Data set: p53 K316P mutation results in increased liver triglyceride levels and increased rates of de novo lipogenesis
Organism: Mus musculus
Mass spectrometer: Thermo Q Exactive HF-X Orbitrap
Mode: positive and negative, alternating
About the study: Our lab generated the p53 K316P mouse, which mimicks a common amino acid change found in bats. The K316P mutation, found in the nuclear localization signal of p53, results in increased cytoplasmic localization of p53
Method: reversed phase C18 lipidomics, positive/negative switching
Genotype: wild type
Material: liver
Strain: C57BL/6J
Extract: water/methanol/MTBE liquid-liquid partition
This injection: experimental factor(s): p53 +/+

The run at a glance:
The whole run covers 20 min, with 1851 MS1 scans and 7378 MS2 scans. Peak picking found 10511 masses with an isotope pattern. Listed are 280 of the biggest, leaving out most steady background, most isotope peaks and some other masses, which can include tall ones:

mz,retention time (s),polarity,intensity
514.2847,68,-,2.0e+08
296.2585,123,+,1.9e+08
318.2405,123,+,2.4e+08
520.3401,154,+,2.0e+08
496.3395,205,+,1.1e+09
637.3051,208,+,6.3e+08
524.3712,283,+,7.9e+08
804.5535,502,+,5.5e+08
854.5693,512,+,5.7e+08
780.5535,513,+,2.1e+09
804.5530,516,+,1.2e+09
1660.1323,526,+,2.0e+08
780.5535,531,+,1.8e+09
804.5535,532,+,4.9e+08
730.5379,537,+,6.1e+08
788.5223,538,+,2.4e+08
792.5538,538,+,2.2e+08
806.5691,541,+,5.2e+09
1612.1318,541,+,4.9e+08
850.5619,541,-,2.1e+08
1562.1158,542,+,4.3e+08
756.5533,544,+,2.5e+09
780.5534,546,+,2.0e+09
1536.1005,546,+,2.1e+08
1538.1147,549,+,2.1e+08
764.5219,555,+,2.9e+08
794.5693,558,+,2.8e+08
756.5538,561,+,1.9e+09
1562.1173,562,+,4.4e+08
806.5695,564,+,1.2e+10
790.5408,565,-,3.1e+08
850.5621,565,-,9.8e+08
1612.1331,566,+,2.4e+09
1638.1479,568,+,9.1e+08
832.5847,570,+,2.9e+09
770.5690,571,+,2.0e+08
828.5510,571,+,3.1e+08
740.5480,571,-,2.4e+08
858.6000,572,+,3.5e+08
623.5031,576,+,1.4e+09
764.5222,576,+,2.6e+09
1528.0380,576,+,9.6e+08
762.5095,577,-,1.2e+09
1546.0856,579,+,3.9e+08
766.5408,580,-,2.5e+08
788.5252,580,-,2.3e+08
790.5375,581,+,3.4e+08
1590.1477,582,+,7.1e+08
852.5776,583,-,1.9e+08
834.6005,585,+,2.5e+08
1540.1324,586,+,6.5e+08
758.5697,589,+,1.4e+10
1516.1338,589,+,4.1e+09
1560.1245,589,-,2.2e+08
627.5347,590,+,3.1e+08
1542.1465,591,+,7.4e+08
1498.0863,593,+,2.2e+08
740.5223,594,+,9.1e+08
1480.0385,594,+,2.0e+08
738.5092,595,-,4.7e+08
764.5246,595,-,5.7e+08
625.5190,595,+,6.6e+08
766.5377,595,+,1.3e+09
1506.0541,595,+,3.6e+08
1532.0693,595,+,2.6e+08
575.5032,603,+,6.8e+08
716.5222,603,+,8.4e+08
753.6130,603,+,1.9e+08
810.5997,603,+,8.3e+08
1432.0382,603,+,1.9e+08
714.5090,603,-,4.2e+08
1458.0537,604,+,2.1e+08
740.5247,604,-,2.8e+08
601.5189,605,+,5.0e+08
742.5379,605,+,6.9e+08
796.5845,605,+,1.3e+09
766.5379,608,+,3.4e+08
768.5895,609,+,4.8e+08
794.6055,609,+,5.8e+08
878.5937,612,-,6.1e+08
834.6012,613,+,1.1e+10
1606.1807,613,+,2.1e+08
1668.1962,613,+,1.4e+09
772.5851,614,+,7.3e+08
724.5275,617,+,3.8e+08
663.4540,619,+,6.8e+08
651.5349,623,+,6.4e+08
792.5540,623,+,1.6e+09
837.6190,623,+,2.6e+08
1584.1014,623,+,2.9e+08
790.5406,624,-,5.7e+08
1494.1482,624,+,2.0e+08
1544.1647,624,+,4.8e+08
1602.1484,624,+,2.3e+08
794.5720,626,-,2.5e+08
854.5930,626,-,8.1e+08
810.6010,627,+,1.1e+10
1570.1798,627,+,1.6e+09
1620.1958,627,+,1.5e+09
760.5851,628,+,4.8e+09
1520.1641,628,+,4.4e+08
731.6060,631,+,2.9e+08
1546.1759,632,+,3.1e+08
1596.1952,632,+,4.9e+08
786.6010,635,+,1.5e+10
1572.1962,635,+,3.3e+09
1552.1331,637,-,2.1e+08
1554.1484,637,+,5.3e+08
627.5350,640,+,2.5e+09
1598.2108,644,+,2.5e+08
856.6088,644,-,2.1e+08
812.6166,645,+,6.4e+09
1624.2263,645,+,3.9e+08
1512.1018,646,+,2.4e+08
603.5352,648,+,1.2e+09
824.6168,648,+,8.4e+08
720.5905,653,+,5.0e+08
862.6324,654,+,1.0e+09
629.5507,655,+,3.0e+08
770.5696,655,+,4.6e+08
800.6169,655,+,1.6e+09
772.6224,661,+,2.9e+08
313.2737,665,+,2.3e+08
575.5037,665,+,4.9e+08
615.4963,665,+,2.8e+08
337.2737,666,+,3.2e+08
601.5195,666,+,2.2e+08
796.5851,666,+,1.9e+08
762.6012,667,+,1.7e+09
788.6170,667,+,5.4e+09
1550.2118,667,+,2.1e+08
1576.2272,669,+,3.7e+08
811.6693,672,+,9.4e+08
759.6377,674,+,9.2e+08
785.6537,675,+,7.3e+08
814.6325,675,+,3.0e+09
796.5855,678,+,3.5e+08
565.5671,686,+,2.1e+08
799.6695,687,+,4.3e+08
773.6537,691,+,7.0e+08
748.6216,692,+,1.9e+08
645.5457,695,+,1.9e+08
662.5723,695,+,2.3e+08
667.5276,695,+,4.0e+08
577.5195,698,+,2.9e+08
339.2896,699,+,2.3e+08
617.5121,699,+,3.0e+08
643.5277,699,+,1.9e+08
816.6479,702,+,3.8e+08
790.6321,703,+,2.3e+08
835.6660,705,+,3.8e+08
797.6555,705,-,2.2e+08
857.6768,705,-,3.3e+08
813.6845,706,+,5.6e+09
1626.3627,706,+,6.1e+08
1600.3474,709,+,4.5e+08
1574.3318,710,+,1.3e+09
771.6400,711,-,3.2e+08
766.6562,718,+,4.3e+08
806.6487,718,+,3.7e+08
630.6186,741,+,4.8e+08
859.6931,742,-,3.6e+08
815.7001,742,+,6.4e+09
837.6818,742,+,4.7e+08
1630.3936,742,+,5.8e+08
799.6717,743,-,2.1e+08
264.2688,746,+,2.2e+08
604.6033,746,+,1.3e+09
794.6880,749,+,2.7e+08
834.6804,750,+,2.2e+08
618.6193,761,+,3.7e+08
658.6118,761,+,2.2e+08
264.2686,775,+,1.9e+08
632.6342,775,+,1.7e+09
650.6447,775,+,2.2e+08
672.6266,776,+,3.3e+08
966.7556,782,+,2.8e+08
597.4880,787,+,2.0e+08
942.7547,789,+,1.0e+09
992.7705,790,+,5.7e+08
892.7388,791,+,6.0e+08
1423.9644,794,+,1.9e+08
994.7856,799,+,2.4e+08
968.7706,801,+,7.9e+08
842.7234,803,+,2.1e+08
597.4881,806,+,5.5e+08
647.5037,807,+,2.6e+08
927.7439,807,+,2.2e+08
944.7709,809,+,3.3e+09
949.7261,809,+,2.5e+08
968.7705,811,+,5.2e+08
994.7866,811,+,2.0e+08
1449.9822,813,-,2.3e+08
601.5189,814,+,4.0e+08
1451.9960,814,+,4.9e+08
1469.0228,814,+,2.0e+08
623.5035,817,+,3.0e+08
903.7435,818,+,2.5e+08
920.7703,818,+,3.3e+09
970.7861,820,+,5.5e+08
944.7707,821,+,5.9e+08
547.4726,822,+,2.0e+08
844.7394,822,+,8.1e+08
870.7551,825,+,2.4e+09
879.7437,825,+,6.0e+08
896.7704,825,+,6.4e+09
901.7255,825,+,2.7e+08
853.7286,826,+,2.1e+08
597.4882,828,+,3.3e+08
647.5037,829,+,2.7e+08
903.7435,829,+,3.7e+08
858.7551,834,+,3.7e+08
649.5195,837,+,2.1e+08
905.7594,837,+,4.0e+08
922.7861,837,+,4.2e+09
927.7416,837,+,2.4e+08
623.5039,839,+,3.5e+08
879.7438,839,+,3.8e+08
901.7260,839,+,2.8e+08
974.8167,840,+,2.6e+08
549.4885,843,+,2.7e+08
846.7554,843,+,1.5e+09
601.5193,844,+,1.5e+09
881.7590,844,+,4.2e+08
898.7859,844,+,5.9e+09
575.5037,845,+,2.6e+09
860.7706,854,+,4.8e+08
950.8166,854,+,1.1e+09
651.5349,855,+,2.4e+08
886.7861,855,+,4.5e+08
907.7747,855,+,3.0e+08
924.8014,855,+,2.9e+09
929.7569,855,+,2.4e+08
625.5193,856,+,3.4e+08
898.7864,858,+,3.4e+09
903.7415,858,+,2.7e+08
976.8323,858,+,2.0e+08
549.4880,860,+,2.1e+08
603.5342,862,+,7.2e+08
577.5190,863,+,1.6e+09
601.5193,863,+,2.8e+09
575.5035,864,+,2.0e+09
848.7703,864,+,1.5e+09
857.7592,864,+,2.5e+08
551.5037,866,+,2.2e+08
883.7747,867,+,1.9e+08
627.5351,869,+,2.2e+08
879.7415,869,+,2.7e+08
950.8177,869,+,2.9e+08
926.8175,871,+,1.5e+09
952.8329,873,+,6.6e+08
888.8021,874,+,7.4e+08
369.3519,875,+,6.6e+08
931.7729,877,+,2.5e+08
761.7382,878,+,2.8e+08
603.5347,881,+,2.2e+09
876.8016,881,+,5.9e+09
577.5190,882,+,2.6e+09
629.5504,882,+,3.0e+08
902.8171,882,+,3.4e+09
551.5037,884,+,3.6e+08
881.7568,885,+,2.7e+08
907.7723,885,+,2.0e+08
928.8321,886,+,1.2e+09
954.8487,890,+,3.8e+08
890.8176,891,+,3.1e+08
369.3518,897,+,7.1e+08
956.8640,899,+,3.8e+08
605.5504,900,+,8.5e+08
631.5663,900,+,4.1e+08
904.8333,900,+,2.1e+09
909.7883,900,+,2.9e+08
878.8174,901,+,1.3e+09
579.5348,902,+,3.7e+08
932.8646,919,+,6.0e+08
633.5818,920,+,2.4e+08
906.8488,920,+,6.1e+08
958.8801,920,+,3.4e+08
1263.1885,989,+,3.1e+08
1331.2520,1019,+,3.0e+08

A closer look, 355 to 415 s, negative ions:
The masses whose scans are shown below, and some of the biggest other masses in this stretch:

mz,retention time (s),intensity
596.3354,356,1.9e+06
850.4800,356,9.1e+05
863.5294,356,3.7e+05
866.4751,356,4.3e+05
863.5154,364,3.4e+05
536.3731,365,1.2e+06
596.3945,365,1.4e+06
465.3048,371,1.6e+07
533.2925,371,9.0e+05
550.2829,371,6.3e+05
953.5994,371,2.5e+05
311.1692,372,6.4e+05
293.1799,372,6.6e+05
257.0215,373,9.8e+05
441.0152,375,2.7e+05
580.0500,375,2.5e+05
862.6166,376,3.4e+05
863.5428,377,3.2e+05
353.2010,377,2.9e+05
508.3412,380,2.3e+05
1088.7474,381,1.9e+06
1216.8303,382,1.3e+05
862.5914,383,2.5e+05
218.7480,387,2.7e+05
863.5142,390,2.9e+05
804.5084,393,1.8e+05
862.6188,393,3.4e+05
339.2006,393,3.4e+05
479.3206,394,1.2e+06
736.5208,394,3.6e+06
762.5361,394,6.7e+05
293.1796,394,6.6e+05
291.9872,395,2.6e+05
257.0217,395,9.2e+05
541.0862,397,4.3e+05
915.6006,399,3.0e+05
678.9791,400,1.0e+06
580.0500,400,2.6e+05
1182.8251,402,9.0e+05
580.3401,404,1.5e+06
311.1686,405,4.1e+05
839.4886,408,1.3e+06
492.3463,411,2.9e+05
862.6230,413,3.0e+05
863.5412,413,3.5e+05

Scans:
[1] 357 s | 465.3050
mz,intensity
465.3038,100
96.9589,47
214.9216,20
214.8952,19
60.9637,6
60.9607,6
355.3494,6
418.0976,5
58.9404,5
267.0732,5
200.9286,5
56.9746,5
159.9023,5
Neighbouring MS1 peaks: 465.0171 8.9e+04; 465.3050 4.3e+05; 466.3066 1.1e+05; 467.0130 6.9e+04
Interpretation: Tentative composition C27H45O4S-.

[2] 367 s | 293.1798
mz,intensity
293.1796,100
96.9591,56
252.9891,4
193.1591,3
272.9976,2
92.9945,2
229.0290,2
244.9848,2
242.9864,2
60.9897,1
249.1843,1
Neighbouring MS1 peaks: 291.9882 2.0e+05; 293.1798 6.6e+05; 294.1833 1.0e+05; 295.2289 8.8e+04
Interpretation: C14H29O4S-; most likely C14H30O4S as [M-H]-. No structure assigned.

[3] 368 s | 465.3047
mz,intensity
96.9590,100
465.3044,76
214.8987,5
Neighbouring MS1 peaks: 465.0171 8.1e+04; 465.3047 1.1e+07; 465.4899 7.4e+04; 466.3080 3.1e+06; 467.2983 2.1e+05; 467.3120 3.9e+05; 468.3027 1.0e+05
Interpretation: Composition C27H45O4S-; not identified further.

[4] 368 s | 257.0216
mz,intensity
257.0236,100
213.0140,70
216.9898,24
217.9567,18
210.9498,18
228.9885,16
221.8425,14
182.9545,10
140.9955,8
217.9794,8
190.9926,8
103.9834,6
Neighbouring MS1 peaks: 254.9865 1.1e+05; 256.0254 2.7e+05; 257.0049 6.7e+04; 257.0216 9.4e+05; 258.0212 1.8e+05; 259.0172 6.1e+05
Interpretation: Reads as nickel adduct ion (NiC6H16N2O3Cl-). A better scan would help confirm this.

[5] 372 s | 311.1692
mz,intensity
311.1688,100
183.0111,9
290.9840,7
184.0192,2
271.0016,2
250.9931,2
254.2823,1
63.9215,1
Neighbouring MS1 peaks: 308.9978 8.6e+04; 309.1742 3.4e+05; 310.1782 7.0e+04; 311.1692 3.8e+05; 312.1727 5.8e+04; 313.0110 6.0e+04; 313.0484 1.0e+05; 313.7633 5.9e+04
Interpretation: Composition C17H27O3S-; not identified further.

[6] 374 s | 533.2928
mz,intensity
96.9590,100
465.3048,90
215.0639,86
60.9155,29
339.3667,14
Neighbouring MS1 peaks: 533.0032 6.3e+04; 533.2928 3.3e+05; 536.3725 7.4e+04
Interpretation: This mass peaks at the same time as that of scan 1, and the two masses fit one molecule, C27H46O4S, as [M-H]- there and [M-H+HCOONa]- here. The ion is then C28H46NaO6S-.

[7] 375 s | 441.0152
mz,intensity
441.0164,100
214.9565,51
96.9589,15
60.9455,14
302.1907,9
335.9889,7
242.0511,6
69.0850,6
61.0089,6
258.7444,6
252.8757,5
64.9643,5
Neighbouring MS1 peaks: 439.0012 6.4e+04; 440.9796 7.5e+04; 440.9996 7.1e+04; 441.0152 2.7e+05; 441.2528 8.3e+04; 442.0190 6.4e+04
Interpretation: Likely inorganic or metal-containing ion.

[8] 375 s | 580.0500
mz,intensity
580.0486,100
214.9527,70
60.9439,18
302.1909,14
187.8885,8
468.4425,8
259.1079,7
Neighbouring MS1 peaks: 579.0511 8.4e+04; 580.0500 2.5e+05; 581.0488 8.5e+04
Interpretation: Likely inorganic or metal-containing ion.

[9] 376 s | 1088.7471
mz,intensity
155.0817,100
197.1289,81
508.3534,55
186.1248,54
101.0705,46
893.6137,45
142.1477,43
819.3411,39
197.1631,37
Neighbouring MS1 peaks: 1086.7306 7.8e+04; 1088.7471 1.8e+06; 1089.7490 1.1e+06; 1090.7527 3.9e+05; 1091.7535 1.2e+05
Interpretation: Tentative composition C55H98N11O11-.
Peak formulas, by exact mass:
197.1289 = C8H15N5O-•
186.1248 = C8H16N3O2-
155.0817 = C5H9N5O-•
Possible structures for C55H99N11O11 [M-H]- (probability):
CCC1NC(=O)CN(C)C(=O)C(C(C)C)N(C)C(=O)C(CC(C)C)N(C)C(=O)C(CC(C)C)N(C)C(=O)C(C)NC(=O)C(C)NC(=O)C(CC(C)C)N(C)C(=O)C(C(C)C)NC(=O)C(CC(C)C)N(C)C(=O)CN(C)C1=O (17%)
something else (83%)

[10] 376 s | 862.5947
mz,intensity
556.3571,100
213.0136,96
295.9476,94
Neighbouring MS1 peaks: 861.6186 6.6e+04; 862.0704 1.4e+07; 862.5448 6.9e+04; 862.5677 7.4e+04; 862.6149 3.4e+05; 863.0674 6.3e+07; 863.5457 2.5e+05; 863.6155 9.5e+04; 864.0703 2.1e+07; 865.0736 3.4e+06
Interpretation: Tentative composition C49H85NO9P-. A better scan would help confirm this.

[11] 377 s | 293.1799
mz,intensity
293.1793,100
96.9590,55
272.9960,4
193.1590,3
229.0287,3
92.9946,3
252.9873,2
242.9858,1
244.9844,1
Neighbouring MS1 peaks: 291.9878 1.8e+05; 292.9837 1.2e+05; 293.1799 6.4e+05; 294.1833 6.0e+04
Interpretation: C14H29O4S-; most likely C14H30O4S as [M-H]-. No structure assigned.

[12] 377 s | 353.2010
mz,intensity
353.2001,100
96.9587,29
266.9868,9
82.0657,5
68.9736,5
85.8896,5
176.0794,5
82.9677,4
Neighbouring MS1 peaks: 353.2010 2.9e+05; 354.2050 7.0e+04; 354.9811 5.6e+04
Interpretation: Composition C16H33O6S-; not identified further. Another ion of the same compound would help confirm this.

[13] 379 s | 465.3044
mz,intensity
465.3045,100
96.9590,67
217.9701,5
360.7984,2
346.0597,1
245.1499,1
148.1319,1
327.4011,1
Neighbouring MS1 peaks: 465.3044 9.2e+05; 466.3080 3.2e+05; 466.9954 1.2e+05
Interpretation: Composition C27H45O4S-; not identified further.

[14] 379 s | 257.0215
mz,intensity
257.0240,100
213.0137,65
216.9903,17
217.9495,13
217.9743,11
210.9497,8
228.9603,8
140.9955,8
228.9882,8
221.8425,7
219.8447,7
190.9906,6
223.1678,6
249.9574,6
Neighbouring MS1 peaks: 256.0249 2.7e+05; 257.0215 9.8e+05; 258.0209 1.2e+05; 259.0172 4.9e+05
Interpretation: Reads as nickel adduct ion (NiC6H16N2O3Cl-). A better scan would help confirm this.

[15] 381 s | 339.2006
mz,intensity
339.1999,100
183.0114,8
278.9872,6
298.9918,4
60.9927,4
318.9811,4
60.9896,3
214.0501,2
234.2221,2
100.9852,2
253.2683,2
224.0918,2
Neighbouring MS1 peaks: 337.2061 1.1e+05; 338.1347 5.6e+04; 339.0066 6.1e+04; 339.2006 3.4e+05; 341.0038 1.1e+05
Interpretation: Tentative composition C19H31O3S-. The call may need more than this one scan.

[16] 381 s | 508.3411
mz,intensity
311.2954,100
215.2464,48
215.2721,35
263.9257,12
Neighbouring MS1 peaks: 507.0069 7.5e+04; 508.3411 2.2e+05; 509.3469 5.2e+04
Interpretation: A weak lead: LPE 20:0, C25H52NO7P, [M-H]-.
Peak formulas, by exact mass:
311.2954 = C20H39O2-

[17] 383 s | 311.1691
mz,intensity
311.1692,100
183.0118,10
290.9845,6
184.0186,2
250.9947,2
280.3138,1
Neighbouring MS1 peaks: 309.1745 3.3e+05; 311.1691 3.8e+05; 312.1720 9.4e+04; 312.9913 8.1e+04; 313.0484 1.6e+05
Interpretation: Composition C17H27O3S-; not identified further.

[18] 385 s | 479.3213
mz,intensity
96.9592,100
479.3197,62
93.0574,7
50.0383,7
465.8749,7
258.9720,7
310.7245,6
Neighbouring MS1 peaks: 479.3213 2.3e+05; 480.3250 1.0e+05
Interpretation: Tentative composition C28H47O4S-.

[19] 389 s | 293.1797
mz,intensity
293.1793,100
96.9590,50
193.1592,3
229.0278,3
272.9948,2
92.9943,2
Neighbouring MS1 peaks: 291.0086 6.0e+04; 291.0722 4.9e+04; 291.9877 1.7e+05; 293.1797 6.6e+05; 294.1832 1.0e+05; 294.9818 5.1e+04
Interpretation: C14H29O4S-; most likely C14H30O4S as [M-H]-. No structure assigned.

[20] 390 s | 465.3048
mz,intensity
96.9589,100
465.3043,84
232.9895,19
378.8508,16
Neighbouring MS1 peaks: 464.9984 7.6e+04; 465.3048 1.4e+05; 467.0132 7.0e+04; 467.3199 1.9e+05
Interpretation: Composition C27H45O4S-; not identified further.

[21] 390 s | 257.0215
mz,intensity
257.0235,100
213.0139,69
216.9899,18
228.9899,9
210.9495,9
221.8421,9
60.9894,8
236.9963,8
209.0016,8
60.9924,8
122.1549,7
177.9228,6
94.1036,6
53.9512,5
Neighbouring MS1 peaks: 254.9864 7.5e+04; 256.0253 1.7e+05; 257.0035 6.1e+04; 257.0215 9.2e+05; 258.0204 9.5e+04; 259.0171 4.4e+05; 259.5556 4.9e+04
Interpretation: Reads as nickel adduct ion (NiC6H16N2O3Cl-). A better scan would help confirm this.

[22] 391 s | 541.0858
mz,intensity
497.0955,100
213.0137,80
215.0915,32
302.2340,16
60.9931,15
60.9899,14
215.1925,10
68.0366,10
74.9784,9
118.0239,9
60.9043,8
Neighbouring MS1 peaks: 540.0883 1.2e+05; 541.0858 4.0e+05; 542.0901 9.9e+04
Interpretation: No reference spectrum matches. Ranked ion formulas (unconfirmed): C30H16F3N2O3S- 0.24.

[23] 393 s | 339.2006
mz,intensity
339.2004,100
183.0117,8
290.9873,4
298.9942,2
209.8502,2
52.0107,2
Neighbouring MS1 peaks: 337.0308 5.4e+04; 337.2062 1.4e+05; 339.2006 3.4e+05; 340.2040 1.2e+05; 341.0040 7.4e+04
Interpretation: Tentative composition C19H31O3S-. A better scan would help confirm this.

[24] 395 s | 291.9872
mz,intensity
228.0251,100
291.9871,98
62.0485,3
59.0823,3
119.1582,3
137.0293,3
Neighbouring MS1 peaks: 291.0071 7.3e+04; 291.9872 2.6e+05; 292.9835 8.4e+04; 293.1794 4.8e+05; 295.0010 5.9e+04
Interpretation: Tentative composition C8H4F6NO2S-.

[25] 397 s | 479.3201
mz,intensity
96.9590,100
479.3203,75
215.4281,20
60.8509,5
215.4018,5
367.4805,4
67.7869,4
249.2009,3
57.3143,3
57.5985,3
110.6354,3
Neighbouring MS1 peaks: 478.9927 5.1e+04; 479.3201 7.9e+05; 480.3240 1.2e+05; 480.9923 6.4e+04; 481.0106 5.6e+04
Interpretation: Tentative composition C28H47O4S-. A better scan would help confirm this.

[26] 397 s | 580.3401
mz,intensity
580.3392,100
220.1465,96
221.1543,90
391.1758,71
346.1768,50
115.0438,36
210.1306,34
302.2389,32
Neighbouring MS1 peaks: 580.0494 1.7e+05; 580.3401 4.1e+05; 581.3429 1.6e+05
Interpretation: Tentative composition C33H46N3O6-.
Peak formulas, by exact mass:
580.3392 = C33H46N3O6- precursor
391.1758 = C19H25N3O6-•
302.2389 = C19H30N2O-•
221.1543 = C12H19N3O-•
220.1465 = C12H18N3O-
210.1306 = C15H16N-
115.0438 = C8H5N-•

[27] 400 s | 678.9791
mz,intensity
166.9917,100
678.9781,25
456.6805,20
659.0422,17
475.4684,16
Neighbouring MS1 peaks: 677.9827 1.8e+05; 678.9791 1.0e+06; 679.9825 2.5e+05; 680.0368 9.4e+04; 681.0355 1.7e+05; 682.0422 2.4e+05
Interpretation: Likely inorganic or metal-containing ion. A better scan would help confirm this.

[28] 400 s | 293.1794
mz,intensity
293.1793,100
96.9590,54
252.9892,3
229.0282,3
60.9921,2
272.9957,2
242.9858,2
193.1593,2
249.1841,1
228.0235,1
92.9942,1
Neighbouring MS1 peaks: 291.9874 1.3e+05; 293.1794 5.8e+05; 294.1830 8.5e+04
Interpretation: C14H29O4S-; most likely C14H30O4S as [M-H]-. No structure assigned.

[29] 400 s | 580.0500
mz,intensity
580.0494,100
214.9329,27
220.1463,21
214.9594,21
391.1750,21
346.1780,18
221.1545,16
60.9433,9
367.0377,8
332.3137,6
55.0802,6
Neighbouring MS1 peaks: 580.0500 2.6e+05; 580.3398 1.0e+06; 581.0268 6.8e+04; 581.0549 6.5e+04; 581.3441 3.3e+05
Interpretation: Likely inorganic or metal-containing ion. A better scan would help confirm this. The spectrum may be mixed.

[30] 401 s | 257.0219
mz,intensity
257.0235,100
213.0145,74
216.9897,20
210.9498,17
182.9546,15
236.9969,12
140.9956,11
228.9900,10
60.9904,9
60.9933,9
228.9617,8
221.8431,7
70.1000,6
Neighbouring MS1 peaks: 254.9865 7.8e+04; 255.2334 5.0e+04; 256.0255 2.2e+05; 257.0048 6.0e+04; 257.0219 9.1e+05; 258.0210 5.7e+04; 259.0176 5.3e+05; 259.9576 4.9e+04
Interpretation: Reads as nickel adduct ion (NiC6H16N2O3Cl-). A better scan would help confirm this.

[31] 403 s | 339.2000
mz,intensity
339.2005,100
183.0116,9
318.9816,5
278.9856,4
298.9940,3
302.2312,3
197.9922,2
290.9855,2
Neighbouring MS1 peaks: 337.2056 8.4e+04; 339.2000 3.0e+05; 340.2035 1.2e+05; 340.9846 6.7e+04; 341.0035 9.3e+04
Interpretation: C19H31O3S-; most likely C19H32O3S as [M-H]-. No structure assigned.

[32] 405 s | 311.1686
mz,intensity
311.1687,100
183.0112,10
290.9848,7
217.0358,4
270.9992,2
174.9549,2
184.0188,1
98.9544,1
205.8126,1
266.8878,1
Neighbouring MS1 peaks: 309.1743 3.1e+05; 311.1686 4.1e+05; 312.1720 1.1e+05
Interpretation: C17H27O3S-; most likely C17H28O3S as [M-H]-. No structure assigned.

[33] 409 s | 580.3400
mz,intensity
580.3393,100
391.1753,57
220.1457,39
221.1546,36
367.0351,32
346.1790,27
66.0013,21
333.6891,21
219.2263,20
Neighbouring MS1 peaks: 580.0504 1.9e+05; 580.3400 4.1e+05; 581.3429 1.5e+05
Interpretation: Tentative composition C33H46N3O6-.
Peak formulas, by exact mass:
580.3393 = C33H46N3O6- precursor
391.1753 = C19H25N3O6-•
346.1790 = C18H24N3O4-
221.1546 = C14H21O2-
220.1457 = C12H18N3O-

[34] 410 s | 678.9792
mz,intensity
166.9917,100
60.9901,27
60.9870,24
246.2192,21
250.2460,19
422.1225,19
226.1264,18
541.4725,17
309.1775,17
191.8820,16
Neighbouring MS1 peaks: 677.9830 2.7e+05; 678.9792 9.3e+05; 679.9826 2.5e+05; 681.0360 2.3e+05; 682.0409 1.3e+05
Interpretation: Likely inorganic or metal-containing ion. A better scan would help confirm this.

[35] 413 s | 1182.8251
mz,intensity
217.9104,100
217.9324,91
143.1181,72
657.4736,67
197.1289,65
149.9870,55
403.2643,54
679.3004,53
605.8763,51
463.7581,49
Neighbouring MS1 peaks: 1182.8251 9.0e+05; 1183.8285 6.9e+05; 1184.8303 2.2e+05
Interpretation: Tentative composition C62H108N11O11-. Another ion of the same compound would help confirm this. Some main peaks are unassigned, so the spectrum may be mixed.

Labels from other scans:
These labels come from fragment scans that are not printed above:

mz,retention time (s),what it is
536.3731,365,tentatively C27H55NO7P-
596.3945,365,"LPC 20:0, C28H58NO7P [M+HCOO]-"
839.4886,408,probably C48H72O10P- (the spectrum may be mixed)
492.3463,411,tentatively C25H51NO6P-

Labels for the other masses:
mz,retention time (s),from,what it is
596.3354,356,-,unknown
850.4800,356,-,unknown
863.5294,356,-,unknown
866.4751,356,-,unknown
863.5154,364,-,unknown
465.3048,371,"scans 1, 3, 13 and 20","tentatively C27H45O4S-, which with 533.2925 and 953.5994 fits [M-H]- of C27H46O4S"
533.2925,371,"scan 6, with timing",probably [M-H+HCOONa]- of the molecule that gives 465.3048 (tentatively C27H46O4S)
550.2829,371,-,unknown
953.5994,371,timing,probably [2M+Na-2H]- of the molecule that gives 465.3048 (tentatively C27H46O4S)
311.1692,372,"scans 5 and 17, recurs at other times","probably C17H27O3S- (perhaps background, or a peak's tail)"
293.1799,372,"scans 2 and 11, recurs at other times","probably C14H30O4S [M-H]- (perhaps background, or a peak's tail)"
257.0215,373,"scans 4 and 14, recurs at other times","probably a nickel adduct ion (perhaps background, or a peak's tail)"
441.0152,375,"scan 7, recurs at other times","probably an inorganic or metal-containing ion (perhaps background, or a peak's tail)"
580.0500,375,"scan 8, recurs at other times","probably an inorganic or metal-containing ion (perhaps background, or a peak's tail)"
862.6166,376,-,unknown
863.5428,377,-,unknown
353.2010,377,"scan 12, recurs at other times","probably C16H33O6S- (perhaps background, or a peak's tail)"
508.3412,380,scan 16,"tentatively LPE 20:0, C25H52NO7P [M-H]-"
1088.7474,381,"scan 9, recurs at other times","tentatively C55H98N11O11- (perhaps background, or a peak's tail)"
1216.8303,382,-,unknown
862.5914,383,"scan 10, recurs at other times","tentatively C49H85NO9P- (perhaps background, or a peak's tail)"
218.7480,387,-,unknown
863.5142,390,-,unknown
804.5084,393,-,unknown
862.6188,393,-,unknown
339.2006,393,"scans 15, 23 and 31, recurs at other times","probably C19H32O3S [M-H]- (perhaps background, or a peak's tail)"
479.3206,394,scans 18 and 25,tentatively C28H47O4S-
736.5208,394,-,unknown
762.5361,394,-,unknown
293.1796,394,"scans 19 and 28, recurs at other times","probably C14H30O4S [M-H]- (perhaps background, or a peak's tail)"
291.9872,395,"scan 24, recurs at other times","tentatively C8H4F6NO2S- (perhaps background, or a peak's tail)"
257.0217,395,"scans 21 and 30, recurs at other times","probably a nickel adduct ion (perhaps background, or a peak's tail)"
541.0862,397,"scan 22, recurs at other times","unknown (perhaps background, or a peak's tail)"
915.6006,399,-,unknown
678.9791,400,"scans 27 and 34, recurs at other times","probably an inorganic or metal-containing ion (perhaps background, or a peak's tail)"
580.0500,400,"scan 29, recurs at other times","probably an inorganic or metal-containing ion (perhaps background, or a peak's tail)"
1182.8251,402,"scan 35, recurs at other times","tentatively C62H108N11O11- (the spectrum may be mixed) (perhaps background, or a peak's tail)"
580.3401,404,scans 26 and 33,tentatively C33H46N3O6-
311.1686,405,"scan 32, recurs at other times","probably C17H28O3S [M-H]- (perhaps background, or a peak's tail)"
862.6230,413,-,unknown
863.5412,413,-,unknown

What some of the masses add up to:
- At 371 s, 3 masses probably come from one molecule, C27H46O4S: 465.3048 [M-H]-, 533.2925 [M-H+HCOONa]- and 953.5994 [2M+Na-2H]-.